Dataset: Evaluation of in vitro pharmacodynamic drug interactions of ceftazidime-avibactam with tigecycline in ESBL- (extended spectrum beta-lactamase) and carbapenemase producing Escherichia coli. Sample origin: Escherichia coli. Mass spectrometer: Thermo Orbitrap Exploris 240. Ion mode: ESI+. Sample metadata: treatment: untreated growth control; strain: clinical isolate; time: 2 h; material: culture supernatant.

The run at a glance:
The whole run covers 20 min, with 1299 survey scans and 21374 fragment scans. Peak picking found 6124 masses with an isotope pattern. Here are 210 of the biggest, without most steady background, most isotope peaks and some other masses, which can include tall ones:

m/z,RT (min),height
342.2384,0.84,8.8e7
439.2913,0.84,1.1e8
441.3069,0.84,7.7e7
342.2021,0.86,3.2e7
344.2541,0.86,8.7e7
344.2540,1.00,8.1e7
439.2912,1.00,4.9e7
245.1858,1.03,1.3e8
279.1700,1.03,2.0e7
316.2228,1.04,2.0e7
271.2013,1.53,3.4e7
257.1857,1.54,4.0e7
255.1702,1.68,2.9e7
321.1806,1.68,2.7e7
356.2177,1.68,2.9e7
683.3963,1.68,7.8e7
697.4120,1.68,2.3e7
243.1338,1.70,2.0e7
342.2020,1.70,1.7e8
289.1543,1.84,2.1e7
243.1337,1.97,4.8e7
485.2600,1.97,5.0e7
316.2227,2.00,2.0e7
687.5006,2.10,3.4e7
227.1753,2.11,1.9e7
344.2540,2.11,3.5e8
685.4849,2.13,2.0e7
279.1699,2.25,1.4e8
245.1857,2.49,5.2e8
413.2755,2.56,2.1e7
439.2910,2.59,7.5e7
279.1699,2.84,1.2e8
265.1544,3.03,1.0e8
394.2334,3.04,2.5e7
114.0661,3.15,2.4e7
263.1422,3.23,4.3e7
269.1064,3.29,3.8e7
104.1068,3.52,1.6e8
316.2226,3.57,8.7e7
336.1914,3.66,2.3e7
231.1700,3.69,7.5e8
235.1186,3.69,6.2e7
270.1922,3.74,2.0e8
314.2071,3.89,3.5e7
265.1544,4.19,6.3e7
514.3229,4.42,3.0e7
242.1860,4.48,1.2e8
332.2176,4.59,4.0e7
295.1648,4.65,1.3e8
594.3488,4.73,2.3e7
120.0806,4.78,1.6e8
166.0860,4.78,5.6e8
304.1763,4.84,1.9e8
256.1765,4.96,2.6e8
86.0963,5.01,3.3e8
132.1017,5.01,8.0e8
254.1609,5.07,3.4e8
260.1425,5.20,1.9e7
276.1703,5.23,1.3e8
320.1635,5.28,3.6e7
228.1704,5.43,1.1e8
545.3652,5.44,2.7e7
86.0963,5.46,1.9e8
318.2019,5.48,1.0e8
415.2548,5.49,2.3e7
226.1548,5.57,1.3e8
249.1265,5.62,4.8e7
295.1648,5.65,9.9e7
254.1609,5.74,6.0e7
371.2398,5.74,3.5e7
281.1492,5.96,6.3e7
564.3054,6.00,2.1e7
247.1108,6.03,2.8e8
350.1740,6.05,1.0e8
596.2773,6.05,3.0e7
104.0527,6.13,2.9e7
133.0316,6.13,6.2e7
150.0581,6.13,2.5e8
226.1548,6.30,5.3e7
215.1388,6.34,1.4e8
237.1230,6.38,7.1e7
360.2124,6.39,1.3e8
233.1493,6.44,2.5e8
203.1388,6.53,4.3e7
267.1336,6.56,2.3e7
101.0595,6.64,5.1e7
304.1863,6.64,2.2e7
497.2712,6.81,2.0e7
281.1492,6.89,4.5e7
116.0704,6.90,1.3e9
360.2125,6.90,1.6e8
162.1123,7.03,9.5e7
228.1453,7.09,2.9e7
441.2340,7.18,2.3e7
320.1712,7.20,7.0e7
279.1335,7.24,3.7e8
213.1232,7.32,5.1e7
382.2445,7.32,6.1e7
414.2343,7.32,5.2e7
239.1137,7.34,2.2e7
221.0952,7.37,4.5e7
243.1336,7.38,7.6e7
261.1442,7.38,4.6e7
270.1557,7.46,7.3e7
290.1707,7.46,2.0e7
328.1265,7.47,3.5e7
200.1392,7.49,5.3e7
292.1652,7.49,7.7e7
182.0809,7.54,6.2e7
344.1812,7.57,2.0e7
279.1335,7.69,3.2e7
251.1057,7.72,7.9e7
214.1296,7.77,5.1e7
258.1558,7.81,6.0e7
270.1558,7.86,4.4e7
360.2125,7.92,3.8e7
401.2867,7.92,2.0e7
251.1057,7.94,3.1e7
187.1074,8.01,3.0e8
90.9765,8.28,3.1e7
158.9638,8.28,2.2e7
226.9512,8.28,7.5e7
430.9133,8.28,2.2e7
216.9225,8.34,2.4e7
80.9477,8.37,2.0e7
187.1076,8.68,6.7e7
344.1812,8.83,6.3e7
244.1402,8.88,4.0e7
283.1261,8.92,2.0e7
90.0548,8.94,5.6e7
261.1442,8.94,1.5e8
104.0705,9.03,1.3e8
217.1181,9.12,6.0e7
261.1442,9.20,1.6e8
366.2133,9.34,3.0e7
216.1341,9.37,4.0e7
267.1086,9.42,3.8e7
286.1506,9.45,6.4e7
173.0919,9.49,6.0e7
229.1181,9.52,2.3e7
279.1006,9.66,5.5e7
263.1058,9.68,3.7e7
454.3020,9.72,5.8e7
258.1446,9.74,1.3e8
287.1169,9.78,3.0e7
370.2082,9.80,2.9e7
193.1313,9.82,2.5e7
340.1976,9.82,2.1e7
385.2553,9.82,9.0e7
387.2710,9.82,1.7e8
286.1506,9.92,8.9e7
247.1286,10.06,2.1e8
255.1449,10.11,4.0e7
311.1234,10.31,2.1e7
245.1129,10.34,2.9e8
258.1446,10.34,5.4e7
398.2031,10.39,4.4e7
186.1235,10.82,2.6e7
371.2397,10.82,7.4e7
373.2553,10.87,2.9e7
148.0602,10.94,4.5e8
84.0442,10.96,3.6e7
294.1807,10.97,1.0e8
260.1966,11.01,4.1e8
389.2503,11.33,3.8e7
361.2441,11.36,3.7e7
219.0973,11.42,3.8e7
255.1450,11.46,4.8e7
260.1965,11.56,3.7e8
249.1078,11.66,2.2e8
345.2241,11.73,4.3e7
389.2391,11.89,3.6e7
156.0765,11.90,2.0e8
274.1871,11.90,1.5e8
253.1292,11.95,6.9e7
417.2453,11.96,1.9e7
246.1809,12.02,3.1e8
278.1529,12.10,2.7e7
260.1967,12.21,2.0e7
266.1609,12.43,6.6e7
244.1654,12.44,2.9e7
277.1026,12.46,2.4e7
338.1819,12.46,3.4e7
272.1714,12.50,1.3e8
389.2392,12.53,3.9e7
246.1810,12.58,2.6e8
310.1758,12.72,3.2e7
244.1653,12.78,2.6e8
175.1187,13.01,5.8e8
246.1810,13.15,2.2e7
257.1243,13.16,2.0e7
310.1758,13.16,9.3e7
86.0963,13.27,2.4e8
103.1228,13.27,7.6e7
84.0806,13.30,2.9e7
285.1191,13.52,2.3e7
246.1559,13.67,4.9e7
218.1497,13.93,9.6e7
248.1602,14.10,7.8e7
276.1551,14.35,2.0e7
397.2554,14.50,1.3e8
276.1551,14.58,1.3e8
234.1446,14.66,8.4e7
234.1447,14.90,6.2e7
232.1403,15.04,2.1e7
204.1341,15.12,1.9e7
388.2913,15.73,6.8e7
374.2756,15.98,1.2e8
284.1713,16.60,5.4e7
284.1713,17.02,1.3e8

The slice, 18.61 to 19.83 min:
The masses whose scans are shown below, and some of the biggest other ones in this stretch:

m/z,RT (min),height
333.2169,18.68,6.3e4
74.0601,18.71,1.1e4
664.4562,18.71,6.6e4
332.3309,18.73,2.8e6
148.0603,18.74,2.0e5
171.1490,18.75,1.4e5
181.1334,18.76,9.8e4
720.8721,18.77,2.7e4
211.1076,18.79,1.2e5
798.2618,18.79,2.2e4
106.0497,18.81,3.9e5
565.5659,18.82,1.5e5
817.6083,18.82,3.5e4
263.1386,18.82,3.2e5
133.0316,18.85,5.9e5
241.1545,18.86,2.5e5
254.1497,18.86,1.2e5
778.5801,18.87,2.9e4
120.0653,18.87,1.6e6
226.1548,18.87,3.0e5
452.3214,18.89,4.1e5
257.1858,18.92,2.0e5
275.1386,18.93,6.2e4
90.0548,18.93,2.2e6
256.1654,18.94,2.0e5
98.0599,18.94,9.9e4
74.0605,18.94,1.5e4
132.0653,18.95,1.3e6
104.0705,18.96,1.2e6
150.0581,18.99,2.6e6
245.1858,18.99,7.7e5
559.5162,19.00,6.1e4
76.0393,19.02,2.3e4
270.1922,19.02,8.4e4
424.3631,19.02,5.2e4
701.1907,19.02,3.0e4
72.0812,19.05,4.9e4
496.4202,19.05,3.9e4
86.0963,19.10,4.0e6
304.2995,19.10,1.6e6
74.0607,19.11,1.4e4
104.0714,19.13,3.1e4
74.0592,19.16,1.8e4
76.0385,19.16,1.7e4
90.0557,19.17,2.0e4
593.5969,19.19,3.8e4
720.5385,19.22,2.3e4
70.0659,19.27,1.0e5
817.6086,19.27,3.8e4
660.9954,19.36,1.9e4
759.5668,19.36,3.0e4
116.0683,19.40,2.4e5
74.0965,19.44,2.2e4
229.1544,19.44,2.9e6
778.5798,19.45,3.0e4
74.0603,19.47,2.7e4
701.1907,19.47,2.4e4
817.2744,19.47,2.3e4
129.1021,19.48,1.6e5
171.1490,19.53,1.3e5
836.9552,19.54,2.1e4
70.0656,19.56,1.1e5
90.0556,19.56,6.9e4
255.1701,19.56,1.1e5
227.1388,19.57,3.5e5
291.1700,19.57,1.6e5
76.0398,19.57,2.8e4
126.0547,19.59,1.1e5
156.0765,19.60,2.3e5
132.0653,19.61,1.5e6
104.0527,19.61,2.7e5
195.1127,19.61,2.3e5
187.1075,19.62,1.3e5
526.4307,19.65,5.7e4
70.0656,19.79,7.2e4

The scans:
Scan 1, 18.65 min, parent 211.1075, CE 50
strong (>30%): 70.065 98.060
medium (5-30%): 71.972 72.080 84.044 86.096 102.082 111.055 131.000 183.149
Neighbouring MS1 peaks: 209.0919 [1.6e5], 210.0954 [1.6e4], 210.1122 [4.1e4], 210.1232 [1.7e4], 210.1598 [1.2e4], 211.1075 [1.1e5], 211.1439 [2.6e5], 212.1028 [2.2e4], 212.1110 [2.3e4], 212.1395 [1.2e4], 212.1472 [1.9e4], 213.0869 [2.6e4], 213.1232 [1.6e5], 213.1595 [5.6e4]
Ion formula C10H15N2O3+; adduct and structure open.
Structure candidates for C10H14N2O3 [M+H]+, most likely first:
- 0.10 Cyclic-Pro-hyp, O=C1C2CC(O)CN2C(=O)C2CCCN12
- 0.90 something else
Peak assignments:
- 70.065 C4H8N+
- 72.080 C4H10N+
- 84.044 C4H6NO+
- 86.096 C5H12N+
- 98.060 C5H8NO+
- 111.055 C5H7N2O+

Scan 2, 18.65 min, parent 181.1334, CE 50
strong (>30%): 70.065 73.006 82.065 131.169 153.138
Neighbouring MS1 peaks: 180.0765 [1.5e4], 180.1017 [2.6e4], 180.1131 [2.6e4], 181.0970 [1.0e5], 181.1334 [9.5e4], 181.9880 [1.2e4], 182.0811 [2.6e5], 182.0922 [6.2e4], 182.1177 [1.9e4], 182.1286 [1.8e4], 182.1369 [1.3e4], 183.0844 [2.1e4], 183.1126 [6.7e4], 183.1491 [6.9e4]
Ion formula C10H17N2O+; adduct and structure open.
Peak assignments:
- 70.065 C4H8N+
- 82.065 C5H8N+ loss of C5H9NO
- 153.138 C9H17N2+ loss of CO

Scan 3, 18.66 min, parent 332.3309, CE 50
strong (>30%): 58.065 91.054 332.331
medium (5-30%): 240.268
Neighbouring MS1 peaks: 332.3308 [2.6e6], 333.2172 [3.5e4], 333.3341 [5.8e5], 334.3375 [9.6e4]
[M]+ of C23H42N: Benzyl-dimethyl-tetradecylammonium, CCCCCCCCCCCCCC[N+](C)(C)Cc1ccccc1, or an isomer much like it. Class: Benzene and substituted derivatives.
Peak assignments:
- 58.065 C3H8N+
- 91.054 C7H7+
- 240.268 C16H34N+ loss of C7H8
- 332.331 precursor

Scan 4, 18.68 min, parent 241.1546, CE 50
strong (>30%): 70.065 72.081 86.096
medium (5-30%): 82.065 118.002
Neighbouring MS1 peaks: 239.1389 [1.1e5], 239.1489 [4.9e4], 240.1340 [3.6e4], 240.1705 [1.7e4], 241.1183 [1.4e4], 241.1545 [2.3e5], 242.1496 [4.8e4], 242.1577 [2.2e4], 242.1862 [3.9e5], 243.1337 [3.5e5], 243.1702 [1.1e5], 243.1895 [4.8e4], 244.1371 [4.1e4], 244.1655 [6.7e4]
Ion formula C12H21N2O3+; adduct and structure open.
Peak assignments:
- 70.065 C4H8N+
- 72.081 C4H10N+
- 82.065 C5H8N+
- 86.096 C5H12N+

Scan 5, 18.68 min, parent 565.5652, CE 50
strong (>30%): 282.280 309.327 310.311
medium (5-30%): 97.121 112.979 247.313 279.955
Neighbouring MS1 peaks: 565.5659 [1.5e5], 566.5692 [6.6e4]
Likely formula C36H72N2O2 ([M+H]+, ion C36H73N2O2+).
Peak assignments:
- 282.280 C18H36NO+
- 309.327 C20H41N2+
- 310.311 C20H40NO+

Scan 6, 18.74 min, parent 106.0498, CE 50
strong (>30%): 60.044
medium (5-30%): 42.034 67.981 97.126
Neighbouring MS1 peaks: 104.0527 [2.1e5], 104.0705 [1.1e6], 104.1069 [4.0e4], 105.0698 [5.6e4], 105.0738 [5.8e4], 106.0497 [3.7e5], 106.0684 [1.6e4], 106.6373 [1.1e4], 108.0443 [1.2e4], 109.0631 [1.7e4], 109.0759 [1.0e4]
Likely formula C3H7NO3 ([M+H]+, ion C3H8NO3+).
Structure candidates for C3H7NO3 [M+H]+, most likely first:
- 0.43 SERINE, NC(CO)C(=O)O
- 0.57 something else
Peak assignments:
- 42.034 C2H4N+ loss of CH2O2 + H2O
- 60.044 C2H6NO+ loss of CH2O2

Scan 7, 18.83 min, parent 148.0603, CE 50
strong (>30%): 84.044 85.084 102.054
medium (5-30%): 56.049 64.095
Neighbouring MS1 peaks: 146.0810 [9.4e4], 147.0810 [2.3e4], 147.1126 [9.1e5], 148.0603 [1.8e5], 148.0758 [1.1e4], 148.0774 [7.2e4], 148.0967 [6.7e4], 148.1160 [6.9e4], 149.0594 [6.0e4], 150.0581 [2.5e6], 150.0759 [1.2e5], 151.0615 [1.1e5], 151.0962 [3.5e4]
Likely formula C5H9NO4 ([M+H]+, ion C5H10NO4+). Class: Carboxylic acids and derivatives.
Structure candidates for C5H9NO4 [M+H]+, most likely first:
- 0.49 glutamic acid, NC(CCC(=O)O)C(=O)O
- 0.05 4-Hydroxyglutamate semialdehyde, NC(CC(O)C=O)C(=O)O
- 0.46 something else
Peak assignments:
- 56.049 C3H6N+ loss of C2H4O4
- 84.044 C4H6NO+ loss of CH2O2 + H2O
- 102.054 C4H8NO2+ loss of CH2O2

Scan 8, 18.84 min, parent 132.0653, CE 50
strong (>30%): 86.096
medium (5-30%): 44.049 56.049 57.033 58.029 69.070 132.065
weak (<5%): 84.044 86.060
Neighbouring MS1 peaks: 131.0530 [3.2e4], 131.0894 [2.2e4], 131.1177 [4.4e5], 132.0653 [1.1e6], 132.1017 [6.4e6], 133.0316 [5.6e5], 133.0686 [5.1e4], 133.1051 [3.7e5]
Ion formula C5H10NO3+; adduct and structure open. Much of the strong signal is not assigned to this ion. The spectrum may be mixed.

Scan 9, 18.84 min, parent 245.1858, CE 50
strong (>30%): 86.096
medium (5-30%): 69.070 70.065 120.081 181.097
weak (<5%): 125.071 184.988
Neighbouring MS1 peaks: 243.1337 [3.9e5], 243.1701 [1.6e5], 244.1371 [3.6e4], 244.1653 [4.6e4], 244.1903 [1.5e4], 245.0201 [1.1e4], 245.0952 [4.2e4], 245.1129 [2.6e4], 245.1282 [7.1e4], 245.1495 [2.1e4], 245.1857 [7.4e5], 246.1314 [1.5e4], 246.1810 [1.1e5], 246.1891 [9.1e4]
Tentatively H-Leu-Ile-OH, CCC(C)C(NC(=O)C(N)CC(C)C)C(=O)O or a related isomer (C12H24N2O3, [M+H]+). Class: Carboxylic acids and derivatives.
Peak assignments:
- 69.070 C5H9+
- 70.065 C4H8N+
- 86.096 C5H12N+
- 120.081 C8H10N+
- 125.071 C6H9N2O+

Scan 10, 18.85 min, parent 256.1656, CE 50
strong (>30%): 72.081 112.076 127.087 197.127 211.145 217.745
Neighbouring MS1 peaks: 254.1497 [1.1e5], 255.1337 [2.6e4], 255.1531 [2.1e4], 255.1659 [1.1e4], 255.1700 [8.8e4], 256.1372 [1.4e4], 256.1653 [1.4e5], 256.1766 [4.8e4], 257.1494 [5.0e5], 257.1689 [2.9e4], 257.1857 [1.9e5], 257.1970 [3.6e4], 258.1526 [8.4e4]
Ion formula C12H22N3O3+; adduct and structure open. Class: Carboxylic acids and derivatives. A better scan would help confirm this.
Peak assignments:
- 72.081 C4H10N+
- 112.076 C6H10NO+
- 127.087 C6H11N2O+

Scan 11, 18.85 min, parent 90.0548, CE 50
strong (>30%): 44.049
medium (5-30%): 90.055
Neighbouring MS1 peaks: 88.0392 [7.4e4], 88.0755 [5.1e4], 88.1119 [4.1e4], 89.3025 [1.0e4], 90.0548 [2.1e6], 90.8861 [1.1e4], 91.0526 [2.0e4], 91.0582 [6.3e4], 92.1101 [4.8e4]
Likely formula C3H7NO2 ([M+H]+, ion C3H8NO2+).
Structure candidates for C3H7NO2 [M+H]+, most likely first:
- 0.37 Sarcosine, CNCC(=O)O
- 0.63 something else
Peak assignments:
- 44.049 C2H6N+ loss of CH2O2
- 90.055 precursor

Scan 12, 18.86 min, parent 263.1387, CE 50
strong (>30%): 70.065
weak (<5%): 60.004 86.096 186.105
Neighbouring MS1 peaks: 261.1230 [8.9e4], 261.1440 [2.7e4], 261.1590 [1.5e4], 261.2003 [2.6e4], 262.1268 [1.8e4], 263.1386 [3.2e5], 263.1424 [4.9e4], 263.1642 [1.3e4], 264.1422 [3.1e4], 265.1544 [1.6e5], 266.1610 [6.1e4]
Tentative composition C14H19N2O3+.
Structure candidates for C14H18N2O3 [M+H]+, most likely first:
- 0.28 Prolylyphenylalanine, O=C(O)C(Cc1ccccc1)NC(=O)C1CCCN1
- 0.72 something else
Peak assignments:
- 70.065 C4H8N+
- 86.096 C5H12N+

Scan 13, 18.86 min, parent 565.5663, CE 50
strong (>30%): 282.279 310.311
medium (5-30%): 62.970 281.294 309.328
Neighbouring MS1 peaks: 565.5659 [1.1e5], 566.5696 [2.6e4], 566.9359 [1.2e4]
Likely formula C36H72N2O2 ([M+H]+, ion C36H73N2O2+).
Structure candidates for C36H72N2O2 [M+H]+, most likely first:
- 0.54 N-[2-(hexadecanoylamino)ethyl]octadecanamide, CCCCCCCCCCCCCCCCCC(=O)NCCNC(=O)CCCCCCCCCCCCCCC
- 0.46 something else
Peak assignments:
- 281.294 C18H37N2+
- 282.279 C18H36NO+
- 310.311 C20H40NO+

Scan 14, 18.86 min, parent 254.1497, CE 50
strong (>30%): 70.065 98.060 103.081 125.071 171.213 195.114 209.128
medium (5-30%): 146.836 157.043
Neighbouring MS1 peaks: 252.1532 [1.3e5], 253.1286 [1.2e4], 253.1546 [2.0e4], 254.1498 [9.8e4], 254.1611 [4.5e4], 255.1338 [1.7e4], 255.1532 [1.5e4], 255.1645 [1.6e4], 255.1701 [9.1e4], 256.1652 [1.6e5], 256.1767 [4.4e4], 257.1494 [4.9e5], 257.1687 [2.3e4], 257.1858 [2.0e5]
Tentative composition C12H20N3O3+.
Peak assignments:
- 70.065 C4H8N+
- 98.060 C5H8NO+
- 125.071 C6H9N2O+
- 209.128 C11H17N2O2+ loss of CH3NO

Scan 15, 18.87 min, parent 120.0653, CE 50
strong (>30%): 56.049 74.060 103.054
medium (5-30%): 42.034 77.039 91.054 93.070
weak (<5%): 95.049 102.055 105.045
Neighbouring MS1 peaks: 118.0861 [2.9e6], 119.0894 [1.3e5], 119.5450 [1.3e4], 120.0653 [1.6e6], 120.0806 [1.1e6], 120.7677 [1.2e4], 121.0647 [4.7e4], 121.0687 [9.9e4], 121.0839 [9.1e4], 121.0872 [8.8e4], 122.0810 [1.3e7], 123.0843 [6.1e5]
Ion formula C4H10NO3+; adduct and structure open.

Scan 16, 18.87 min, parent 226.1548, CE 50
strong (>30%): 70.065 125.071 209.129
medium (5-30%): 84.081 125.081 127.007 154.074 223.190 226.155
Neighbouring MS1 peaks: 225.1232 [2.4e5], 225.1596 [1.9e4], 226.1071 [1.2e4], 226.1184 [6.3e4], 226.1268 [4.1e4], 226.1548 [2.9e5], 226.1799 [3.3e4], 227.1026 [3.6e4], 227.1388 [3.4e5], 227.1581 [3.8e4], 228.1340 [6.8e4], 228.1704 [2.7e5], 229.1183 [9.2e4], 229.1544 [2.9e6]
Likely formula C11H19N3O2 ([M+H]+, ion C11H20N3O2+).
Peak assignments:
- 70.065 C4H8N+
- 84.081 C5H10N+
- 125.071 C6H9N2O+
- 154.074 C7H10N2O2+•
- 209.129 C11H17N2O2+ loss of NH3
- 226.155 precursor

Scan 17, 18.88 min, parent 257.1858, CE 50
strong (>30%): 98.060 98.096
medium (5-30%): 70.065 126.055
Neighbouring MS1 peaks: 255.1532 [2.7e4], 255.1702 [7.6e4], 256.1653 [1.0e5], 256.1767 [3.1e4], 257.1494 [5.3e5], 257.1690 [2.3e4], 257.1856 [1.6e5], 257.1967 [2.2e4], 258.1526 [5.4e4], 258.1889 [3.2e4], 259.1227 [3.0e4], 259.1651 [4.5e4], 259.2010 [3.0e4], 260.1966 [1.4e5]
Tentative composition C13H25N2O3+. The spectrum may be mixed.
Peak assignments:
- 70.065 C4H8N+
- 98.060 C5H8NO+
- 98.096 C6H12N+
- 126.055 C6H8NO2+

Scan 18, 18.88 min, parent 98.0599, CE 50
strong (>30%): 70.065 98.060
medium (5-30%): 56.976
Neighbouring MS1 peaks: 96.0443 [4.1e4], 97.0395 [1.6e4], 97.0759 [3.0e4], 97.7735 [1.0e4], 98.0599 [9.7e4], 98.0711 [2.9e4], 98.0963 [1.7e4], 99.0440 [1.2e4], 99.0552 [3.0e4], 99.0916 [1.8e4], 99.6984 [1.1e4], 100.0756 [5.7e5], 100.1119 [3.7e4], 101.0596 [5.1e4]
[M+H-H2O]+ of C5H9NO2; best candidate, uncertain: Proline, O=C(O)C1CCCN1. A better scan would help confirm this.
Structure candidates for C5H9NO2 [M+H-H2O]+, most likely first:
- 0.53 Proline, O=C(O)C1CCCN1
- 0.47 something else
Peak assignments:
- 70.065 C4H8N+ loss of CO
- 98.060 precursor

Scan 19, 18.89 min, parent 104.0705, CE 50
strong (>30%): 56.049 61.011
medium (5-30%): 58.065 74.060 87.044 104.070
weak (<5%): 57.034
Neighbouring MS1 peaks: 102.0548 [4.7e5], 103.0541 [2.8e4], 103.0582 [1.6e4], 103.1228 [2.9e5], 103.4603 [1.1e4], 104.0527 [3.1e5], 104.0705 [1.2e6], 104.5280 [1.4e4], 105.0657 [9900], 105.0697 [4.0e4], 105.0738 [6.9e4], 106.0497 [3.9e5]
Likely formula C4H9NO2 ([M+H]+, ion C4H10NO2+).
Structure candidates for C4H9NO2 [M+H]+, most likely first:
- 0.11 (3-aminooxetan-3-yl)methanol, NC1(CO)COC1
- 0.89 something else
Peak assignments:
- 56.049 C3H6N+ loss of CH4O2
- 57.034 C3H5O+ loss of CH5NO
- 58.065 C3H8N+ loss of CH2O2
- 74.060 C3H8NO+ loss of CH2O
- 87.044 C4H7O2+ loss of NH3
- 104.070 precursor

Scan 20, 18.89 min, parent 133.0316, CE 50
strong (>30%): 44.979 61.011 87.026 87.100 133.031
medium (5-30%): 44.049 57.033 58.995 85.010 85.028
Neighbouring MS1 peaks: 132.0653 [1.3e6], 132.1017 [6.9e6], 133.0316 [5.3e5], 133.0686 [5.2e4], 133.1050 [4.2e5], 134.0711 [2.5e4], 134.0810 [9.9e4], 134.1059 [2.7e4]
Likely formula C5H8O2S ([M+H]+, ion C5H9O2S+).
Structure candidates for C5H8O2S [M+H]+, most likely first:
- 0.19 3-methylsulfanyloxolan-2-one, CSC1CCOC1=O
- 0.81 something else
Peak assignments:
- 44.979 CHS+ loss of C4H8O2
- 57.033 C3H5O+ loss of C2H4OS
- 58.995 C2H3S+ loss of C3H6O2
- 61.011 C2H5S+ loss of C3H4O2
- 85.010 C4H5S+ loss of CH4O2
- 85.028 C4H5O2+ loss of CH4S
- 87.026 C4H7S+ loss of CH2O2
- 133.031 precursor

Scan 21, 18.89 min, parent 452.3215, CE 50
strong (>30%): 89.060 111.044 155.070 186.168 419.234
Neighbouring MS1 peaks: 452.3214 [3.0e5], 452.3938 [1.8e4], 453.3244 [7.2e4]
Tentatively Bis[2-(2-butoxyethoxy)ethyl] hexandioate, CCCCOCCOCCOC(=O)CCCCC(=O)OCCOCCOCCCC or a related isomer (C22H42O8, [M+NH4]+).
Peak assignments:
- 89.060 C4H9O2+
- 111.044 C6H7O2+
- 155.070 C8H11O3+

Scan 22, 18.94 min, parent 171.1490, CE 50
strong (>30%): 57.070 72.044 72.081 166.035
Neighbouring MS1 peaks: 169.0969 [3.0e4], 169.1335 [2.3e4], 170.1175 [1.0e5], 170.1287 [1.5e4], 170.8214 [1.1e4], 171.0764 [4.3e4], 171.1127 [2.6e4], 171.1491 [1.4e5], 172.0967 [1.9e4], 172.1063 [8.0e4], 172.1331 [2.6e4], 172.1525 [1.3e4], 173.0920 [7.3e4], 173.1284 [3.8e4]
Ion formula C9H19N2O+; adduct and structure open.
Structure candidates for C9H18N2O [M+H]+, most likely first:
- 0.10 CC(C)C(N)C(=O)N1CCCC1
- 0.03 1-butan-2-yl-3-(2-methylprop-1-enyl)urea, CCC(C)NC(=O)NC=C(C)C
- 0.87 something else
Peak assignments:
- 57.070 C4H9+
- 72.044 C3H6NO+ loss of C6H13N
- 72.081 C4H10N+ loss of C5H9NO

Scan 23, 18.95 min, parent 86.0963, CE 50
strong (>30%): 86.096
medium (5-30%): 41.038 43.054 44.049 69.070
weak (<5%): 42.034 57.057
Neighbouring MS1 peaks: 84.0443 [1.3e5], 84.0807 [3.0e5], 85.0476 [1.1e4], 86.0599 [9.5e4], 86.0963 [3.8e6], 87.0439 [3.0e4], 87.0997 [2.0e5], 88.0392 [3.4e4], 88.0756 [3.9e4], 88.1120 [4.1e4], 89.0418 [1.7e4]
Ion formula C5H12N+; adduct and structure open. Possibly formed in the source.
Peak assignments:
- 41.038 C3H5+ loss of C2H7N
- 42.034 C2H4N+ loss of C3H8
- 43.054 C3H7+ loss of C2H5N
- 44.049 C2H6N+ loss of C3H6
- 69.070 C5H9+ loss of NH3
- 86.096 precursor

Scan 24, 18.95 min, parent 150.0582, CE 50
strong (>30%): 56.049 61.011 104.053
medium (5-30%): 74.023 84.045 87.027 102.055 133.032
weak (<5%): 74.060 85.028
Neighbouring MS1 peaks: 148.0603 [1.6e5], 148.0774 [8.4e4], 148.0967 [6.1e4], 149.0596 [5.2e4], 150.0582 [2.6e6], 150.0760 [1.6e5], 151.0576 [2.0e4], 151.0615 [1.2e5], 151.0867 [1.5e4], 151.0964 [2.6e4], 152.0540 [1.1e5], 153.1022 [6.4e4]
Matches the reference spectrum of Methionine. Formula C5H11NO2S, ion [M+H]+, structure CSCCC(N)C(=O)O.
Peak assignments:
- 56.049 C3H6N+ loss of C2H6O2S
- 61.011 C2H5S+ loss of C3H7NO2
- 74.023 C2H4NO2+ loss of C3H8S
- 74.060 C3H8NO+ loss of C2H4OS
- 84.045 C4H6NO+
- 85.028 C4H5O2+
- 87.027 C4H7S+ loss of CH5NO2
- 102.055 C4H8NO2+ loss of CH4S
- 104.053 C4H10NS+ loss of CH2O2
- 133.032 C5H9O2S+ loss of NH3

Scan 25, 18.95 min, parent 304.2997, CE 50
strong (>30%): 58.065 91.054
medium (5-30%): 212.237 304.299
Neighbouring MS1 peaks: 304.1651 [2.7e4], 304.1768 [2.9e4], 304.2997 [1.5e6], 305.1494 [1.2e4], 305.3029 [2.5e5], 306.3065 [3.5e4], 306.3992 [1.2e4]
[M]+ of C21H38N: Benzododecinium, CCCCCCCCCCCC[N+](C)(C)Cc1ccccc1, or an isomer much like it. Class: Benzene and substituted derivatives.
Peak assignments:
- 58.065 C3H8N+
- 91.054 C7H7+
- 212.237 C14H30N+ loss of C7H8
- 304.299 precursor

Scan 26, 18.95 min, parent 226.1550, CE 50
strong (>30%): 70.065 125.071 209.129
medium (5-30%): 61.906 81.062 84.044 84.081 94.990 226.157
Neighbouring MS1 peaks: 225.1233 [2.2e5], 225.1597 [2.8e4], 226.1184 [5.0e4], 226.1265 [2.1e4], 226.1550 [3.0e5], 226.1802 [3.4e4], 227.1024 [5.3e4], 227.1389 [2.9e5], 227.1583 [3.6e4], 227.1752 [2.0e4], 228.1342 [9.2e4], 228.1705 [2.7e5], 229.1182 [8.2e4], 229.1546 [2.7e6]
Likely formula C11H19N3O2 ([M+H]+, ion C11H20N3O2+). Class: Carboxylic acids and derivatives.
Peak assignments:
- 70.065 C4H8N+
- 84.044 C4H6NO+
- 84.081 C5H10N+
- 125.071 C6H9N2O+
- 209.129 C11H17N2O2+ loss of NH3
- 226.157 precursor

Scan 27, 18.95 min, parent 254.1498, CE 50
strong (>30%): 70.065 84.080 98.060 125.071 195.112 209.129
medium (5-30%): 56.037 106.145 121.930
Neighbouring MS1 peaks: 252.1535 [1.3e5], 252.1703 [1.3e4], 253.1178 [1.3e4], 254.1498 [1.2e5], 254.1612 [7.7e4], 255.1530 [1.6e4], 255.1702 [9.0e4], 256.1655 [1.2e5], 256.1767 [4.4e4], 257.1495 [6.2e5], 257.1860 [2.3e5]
Ion formula C12H20N3O3+; adduct and structure open.
Peak assignments:
- 70.065 C4H8N+
- 84.080 C5H10N+
- 98.060 C5H8NO+
- 125.071 C6H9N2O+
- 195.112 C10H15N2O2+ loss of C2H5NO
- 209.129 C11H17N2O2+ loss of CH3NO

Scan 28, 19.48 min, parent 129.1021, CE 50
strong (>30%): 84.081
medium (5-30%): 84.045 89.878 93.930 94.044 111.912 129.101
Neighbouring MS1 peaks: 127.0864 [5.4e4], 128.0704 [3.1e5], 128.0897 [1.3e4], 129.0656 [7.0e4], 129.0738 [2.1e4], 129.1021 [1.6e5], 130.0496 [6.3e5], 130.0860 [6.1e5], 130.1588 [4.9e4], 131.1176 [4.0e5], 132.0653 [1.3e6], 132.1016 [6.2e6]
Likely formula C6H12N2O ([M+H]+, ion C6H13N2O+).
Structure candidates for C6H12N2O [M+H]+, most likely first:
- 0.17 NC1CCCCNC1=O
- 0.83 something else
Peak assignments:
- 84.045 C4H6NO+ loss of C2H7N
- 84.081 C5H10N+ loss of CH3NO
- 129.101 precursor

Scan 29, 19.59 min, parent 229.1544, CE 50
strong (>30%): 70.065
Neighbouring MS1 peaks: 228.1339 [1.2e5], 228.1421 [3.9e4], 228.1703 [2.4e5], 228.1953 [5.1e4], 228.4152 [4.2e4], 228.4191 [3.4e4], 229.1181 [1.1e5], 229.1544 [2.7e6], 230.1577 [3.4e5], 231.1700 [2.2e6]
Ion formula C11H21N2O3+; adduct and structure open.
Structure candidates for C11H20N2O3 [M+H]+, most likely first:
- 0.13 Pro-ile, CCC(C)C(NC(=O)C1CCCN1)C(=O)O
- 0.87 something else
Peak assignments:
- 70.065 C4H8N+

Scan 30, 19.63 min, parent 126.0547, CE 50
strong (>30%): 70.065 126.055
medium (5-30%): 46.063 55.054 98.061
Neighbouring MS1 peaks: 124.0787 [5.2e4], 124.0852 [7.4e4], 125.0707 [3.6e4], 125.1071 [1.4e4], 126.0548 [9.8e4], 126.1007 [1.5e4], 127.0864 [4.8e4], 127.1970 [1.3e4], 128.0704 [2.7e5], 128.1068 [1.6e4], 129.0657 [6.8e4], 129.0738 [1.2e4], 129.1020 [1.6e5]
Ion formula C6H8NO2+; adduct and structure open.
Peak assignments:
- 55.054 C4H7+ loss of C2HNO2
- 70.065 C4H8N+ loss of C2O2
- 98.061 C5H8NO+ loss of CO
- 126.055 precursor

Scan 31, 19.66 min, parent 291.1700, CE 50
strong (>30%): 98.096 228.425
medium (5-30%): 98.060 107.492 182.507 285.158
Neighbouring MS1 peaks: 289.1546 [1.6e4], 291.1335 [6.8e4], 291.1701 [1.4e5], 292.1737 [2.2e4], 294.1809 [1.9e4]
Likely formula C16H22N2O3 ([M+H]+, ion C16H23N2O3+).
Structure candidates for C16H22N2O3 [M+H]+, most likely first:
- 0.48 ethyl piperidinoacetylaminobenzoate, CCOC(=O)c1ccc(NC(=O)CN2CCCCC2)cc1
- 0.52 something else
Peak assignments:
- 98.060 C5H8NO+
- 98.096 C6H12N+

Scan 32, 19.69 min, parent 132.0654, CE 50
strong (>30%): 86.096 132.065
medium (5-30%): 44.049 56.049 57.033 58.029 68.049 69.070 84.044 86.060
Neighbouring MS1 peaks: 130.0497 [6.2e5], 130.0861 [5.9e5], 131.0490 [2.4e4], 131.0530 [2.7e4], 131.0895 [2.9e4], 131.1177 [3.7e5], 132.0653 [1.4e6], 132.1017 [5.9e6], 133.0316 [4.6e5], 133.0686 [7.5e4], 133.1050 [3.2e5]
Ion formula C5H10NO3+; adduct and structure open. Much of the strong signal is not assigned to this ion. The spectrum may be mixed.

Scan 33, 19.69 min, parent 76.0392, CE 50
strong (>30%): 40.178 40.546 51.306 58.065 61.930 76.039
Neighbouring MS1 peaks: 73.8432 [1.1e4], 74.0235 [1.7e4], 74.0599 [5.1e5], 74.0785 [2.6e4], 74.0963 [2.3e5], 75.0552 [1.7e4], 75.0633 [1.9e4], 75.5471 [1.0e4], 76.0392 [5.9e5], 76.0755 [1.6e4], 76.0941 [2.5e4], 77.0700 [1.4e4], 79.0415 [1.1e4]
Tentative composition C2H6NO2+. A better scan would help confirm this. Much of the strong signal is not assigned to this ion.

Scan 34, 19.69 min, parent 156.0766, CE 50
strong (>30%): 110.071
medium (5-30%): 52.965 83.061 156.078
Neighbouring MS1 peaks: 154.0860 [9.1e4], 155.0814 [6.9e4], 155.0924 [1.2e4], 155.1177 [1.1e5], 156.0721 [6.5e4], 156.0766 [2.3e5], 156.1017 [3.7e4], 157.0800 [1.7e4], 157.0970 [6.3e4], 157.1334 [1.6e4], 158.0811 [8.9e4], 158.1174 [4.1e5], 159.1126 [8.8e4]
Likely formula C6H9N3O2 ([M+H]+, ion C6H10N3O2+).
Structure candidates for C6H9N3O2 [M+H]+, most likely first:
- 0.37 histidine, NC(Cc1c[nH]cn1)C(=O)O
- 0.04 [1-amino-2-(1H-imidazol-2-yl)ethyl] formate, NC(Cc1ncc[nH]1)OC=O
- 0.59 something else
Peak assignments:
- 83.061 C4H7N2+ loss of C2H3NO2
- 110.071 C5H8N3+ loss of CH2O2
- 156.078 precursor

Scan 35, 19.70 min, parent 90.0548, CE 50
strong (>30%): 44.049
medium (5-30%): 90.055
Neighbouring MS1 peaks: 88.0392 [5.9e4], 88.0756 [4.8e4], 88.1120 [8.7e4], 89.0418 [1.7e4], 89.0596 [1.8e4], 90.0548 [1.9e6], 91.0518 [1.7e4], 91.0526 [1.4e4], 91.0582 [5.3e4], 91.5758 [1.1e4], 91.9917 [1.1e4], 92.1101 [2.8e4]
Likely formula C3H7NO2 ([M+H]+, ion C3H8NO2+). A better scan would help confirm this.
Structure candidates for C3H7NO2 [M+H]+, most likely first:
- 0.31 Alanine, CC(N)C(=O)O
- 0.69 something else
Peak assignments:
- 44.049 C2H6N+ loss of CH2O2
- 90.055 precursor

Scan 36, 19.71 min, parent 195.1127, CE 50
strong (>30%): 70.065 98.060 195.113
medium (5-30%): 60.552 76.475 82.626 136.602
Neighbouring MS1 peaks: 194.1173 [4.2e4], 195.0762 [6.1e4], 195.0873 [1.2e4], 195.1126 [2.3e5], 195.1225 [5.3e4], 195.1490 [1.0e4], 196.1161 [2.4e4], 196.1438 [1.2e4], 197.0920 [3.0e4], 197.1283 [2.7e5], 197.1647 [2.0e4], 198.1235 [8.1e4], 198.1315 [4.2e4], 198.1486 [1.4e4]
Ion formula C10H15N2O2+; adduct and structure open.
Peak assignments:
- 70.065 C4H8N+
- 98.060 C5H8NO+ loss of C5H7NO
- 195.113 precursor

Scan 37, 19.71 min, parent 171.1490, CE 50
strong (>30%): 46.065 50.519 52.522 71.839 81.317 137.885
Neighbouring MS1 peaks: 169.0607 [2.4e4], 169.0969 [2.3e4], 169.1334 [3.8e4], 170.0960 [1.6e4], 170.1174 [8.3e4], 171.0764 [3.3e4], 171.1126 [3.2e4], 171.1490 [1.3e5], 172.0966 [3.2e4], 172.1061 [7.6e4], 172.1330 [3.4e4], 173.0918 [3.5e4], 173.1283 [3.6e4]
Ion formula C9H19N2O+; adduct and structure open. A better scan would help confirm this. Much of the strong signal is not assigned to this ion.

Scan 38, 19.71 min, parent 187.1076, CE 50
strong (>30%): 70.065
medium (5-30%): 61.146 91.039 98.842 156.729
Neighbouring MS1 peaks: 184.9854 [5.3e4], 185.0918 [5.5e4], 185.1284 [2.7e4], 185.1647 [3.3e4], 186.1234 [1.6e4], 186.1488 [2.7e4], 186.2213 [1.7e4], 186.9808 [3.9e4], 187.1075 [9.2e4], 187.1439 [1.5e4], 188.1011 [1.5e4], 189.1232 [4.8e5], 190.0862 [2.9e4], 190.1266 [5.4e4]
Likely formula C8H14N2O3 ([M+H]+, ion C8H15N2O3+). Class: Carboxylic acids and derivatives. A better scan would help confirm this.
Structure candidates for C8H14N2O3 [M+H]+, most likely first:
- 0.31 Alanyl-proline, CC(N)C(=O)N1CCCC1C(=O)O
- 0.04 Methyl prolylglycinate, COC(=O)CNC(=O)C1CCCN1
- 0.65 something else
Peak assignments:
- 70.065 C4H8N+
- 91.039 C3H7O3+ loss of C5H8N2

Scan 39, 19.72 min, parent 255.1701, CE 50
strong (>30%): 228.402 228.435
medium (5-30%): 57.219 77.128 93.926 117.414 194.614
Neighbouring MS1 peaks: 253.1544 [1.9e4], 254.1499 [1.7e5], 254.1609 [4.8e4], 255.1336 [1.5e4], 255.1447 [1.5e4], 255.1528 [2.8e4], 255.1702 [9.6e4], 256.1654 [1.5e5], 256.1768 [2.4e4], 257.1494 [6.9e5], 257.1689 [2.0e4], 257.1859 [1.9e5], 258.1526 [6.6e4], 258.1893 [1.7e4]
Tentative composition C13H23N2O3+. A better scan would help confirm this. Much of the strong signal is not assigned to this ion.

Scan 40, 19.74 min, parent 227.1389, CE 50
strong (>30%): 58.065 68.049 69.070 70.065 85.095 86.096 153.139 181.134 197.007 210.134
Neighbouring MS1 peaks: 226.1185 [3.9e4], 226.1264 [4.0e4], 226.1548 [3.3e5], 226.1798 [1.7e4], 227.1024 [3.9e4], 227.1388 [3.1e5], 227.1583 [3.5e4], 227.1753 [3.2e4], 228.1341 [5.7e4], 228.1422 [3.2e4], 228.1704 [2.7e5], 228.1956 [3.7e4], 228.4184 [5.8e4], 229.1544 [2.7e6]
Likely formula C11H18N2O3 ([M+H]+, ion C11H19N2O3+). Class: Carboxylic acids and derivatives.
Peak assignments:
- 58.065 C3H8N+
- 68.049 C4H6N+
- 69.070 C5H9+
- 70.065 C4H8N+
- 86.096 C5H12N+
- 153.139 C9H17N2+ loss of C2H2O3
- 181.134 C10H17N2O+ loss of CH2O2

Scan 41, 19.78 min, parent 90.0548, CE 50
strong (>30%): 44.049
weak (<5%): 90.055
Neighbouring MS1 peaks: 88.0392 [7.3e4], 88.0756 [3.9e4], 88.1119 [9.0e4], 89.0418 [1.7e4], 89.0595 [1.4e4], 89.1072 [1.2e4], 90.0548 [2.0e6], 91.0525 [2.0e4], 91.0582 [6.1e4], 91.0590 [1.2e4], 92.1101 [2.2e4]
[M+H]+ of C3H7NO2; best candidate, uncertain: Alanine, CC(N)C(=O)O. Class: Carboxylic acids and derivatives. A better scan would help confirm this.
Structure candidates for C3H7NO2 [M+H]+, most likely first:
- 0.53 Alanine, CC(N)C(=O)O
- 0.13 Sarcosine, CNCC(=O)O
- 0.34 something else
Peak assignments:
- 44.049 C2H6N+ loss of CH2O2
- 90.055 precursor

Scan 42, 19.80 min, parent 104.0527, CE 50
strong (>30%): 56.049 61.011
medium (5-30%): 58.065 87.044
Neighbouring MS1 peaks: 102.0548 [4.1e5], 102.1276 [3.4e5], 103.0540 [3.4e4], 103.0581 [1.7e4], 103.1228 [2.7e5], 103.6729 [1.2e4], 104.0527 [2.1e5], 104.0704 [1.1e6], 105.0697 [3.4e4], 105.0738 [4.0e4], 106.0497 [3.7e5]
Likely formula C4H9NS ([M+H]+, ion C4H10NS+).
Structure candidates for C4H9NS [M+H]+, most likely first:
- 0.17 CSCCC=N (in silico)
- 0.10 1-(methylsulfanylmethyl)aziridine, CSCN1CC1
- 0.05 N-(methylsulfanylmethyl)ethenamine, C=CNCSC
- 0.68 something else
Peak assignments:
- 56.049 C3H6N+ loss of CH4S
- 58.065 C3H8N+ loss of CH2S
- 61.011 C2H5S+ loss of C2H5N

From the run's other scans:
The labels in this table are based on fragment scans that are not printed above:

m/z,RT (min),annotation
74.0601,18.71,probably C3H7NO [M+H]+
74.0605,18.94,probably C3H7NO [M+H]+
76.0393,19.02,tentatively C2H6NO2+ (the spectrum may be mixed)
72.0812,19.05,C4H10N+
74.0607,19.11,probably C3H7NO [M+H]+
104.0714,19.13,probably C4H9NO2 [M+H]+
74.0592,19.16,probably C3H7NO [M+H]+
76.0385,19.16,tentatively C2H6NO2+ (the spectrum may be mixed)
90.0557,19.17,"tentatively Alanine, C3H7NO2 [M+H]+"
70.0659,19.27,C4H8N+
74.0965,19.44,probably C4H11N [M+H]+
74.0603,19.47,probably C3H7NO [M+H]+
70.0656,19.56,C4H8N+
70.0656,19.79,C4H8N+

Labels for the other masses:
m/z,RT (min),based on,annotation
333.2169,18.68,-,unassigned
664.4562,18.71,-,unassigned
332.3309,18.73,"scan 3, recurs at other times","Benzyl-dimethyl-tetradecylammonium or an isomer, C23H42N [M]+, usually a lab contaminant (perhaps background, or a peak's tail)"
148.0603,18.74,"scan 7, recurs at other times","probably C5H9NO4 [M+H]+ (perhaps background, or a peak's tail)"
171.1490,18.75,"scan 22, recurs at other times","C9H19N2O+ (perhaps background, or a peak's tail)"
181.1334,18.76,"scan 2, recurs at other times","C10H17N2O+ (perhaps background, or a peak's tail)"
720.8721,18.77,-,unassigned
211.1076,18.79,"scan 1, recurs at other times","C10H15N2O3+ (perhaps background, or a peak's tail)"
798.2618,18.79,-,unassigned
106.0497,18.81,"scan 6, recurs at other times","probably C3H7NO3 [M+H]+ (perhaps background, or a peak's tail)"
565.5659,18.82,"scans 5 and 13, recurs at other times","probably C36H72N2O2 [M+H]+ (perhaps background, or a peak's tail)"
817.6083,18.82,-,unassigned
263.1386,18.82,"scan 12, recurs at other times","tentatively C14H19N2O3+ (perhaps background, or a peak's tail)"
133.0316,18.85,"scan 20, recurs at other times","probably C5H8O2S [M+H]+ (perhaps background, or a peak's tail)"
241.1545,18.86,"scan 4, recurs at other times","C12H21N2O3+ (perhaps background, or a peak's tail)"
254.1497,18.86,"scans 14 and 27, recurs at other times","tentatively C12H20N3O3+ (perhaps background, or a peak's tail)"
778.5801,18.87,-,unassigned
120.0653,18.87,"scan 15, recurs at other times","probably C4H10NO3+ (perhaps background, or a peak's tail)"
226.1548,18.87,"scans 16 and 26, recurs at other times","probably C11H19N3O2 [M+H]+ (perhaps background, or a peak's tail)"
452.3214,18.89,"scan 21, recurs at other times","tentatively Bis[2-(2-butoxyethoxy)ethyl] hexandioate or an isomer, C22H42O8 [M+NH4]+, usually a lab contaminant (perhaps background, or a peak's tail)"
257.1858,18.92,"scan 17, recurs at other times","tentatively C13H25N2O3+ (the spectrum may be mixed) (perhaps background, or a peak's tail)"
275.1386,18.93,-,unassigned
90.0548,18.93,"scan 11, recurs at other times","probably C3H7NO2 [M+H]+ (perhaps background, or a peak's tail)"
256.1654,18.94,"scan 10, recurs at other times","probably C12H22N3O3+ (perhaps background, or a peak's tail)"
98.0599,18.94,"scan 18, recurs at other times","tentatively Proline, C5H9NO2 [M+H-H2O]+ (perhaps background, or a peak's tail)"
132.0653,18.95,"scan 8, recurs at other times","probably C5H10NO3+ (the spectrum may be mixed) (perhaps background, or a peak's tail)"
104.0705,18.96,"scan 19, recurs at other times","probably C4H9NO2 [M+H]+ (perhaps background, or a peak's tail)"
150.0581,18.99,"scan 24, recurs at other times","putatively Methionine, C5H11NO2S [M+H]+ (perhaps background, or a peak's tail)"
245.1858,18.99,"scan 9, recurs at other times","tentatively H-Leu-Ile-OH or an isomer, C12H24N2O3 [M+H]+ (perhaps background, or a peak's tail)"
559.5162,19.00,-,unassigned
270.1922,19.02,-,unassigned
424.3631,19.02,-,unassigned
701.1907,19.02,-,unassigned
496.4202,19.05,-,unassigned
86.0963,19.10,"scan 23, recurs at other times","C5H12N+ (perhaps background, or a peak's tail)"
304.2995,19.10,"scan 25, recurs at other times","Benzododecinium or an isomer, C21H38N [M]+, usually a lab contaminant (perhaps background, or a peak's tail)"
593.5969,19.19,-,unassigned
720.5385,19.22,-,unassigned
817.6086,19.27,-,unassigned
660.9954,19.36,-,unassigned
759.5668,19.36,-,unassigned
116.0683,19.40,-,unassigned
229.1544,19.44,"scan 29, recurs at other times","C11H21N2O3+ (perhaps background, or a peak's tail)"
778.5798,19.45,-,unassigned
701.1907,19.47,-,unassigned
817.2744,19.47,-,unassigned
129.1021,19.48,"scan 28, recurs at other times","probably C6H12N2O [M+H]+ (perhaps background, or a peak's tail)"
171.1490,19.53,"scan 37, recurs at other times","probably C9H19N2O+ (the spectrum may be mixed) (perhaps background, or a peak's tail)"
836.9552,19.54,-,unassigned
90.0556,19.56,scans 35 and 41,"tentatively Alanine, C3H7NO2 [M+H]+"
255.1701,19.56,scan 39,tentatively C13H23N2O3+ (the spectrum may be mixed)
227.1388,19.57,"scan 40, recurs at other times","probably C11H18N2O3 [M+H]+ (perhaps background, or a peak's tail)"
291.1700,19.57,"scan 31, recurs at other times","probably C16H22N2O3 [M+H]+ (perhaps background, or a peak's tail)"
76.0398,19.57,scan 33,tentatively C2H6NO2+ (the spectrum may be mixed)
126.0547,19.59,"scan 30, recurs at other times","C6H8NO2+ (perhaps background, or a peak's tail)"
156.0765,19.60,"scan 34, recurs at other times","probably C6H9N3O2 [M+H]+ (perhaps background, or a peak's tail)"
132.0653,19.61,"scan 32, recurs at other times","probably C5H10NO3+ (the spectrum may be mixed) (perhaps background, or a peak's tail)"
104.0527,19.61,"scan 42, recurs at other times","probably C4H9NS [M+H]+ (perhaps background, or a peak's tail)"
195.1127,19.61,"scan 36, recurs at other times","C10H15N2O2+ (perhaps background, or a peak's tail)"
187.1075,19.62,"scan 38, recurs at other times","probably C8H14N2O3 [M+H]+ (perhaps background, or a peak's tail)"
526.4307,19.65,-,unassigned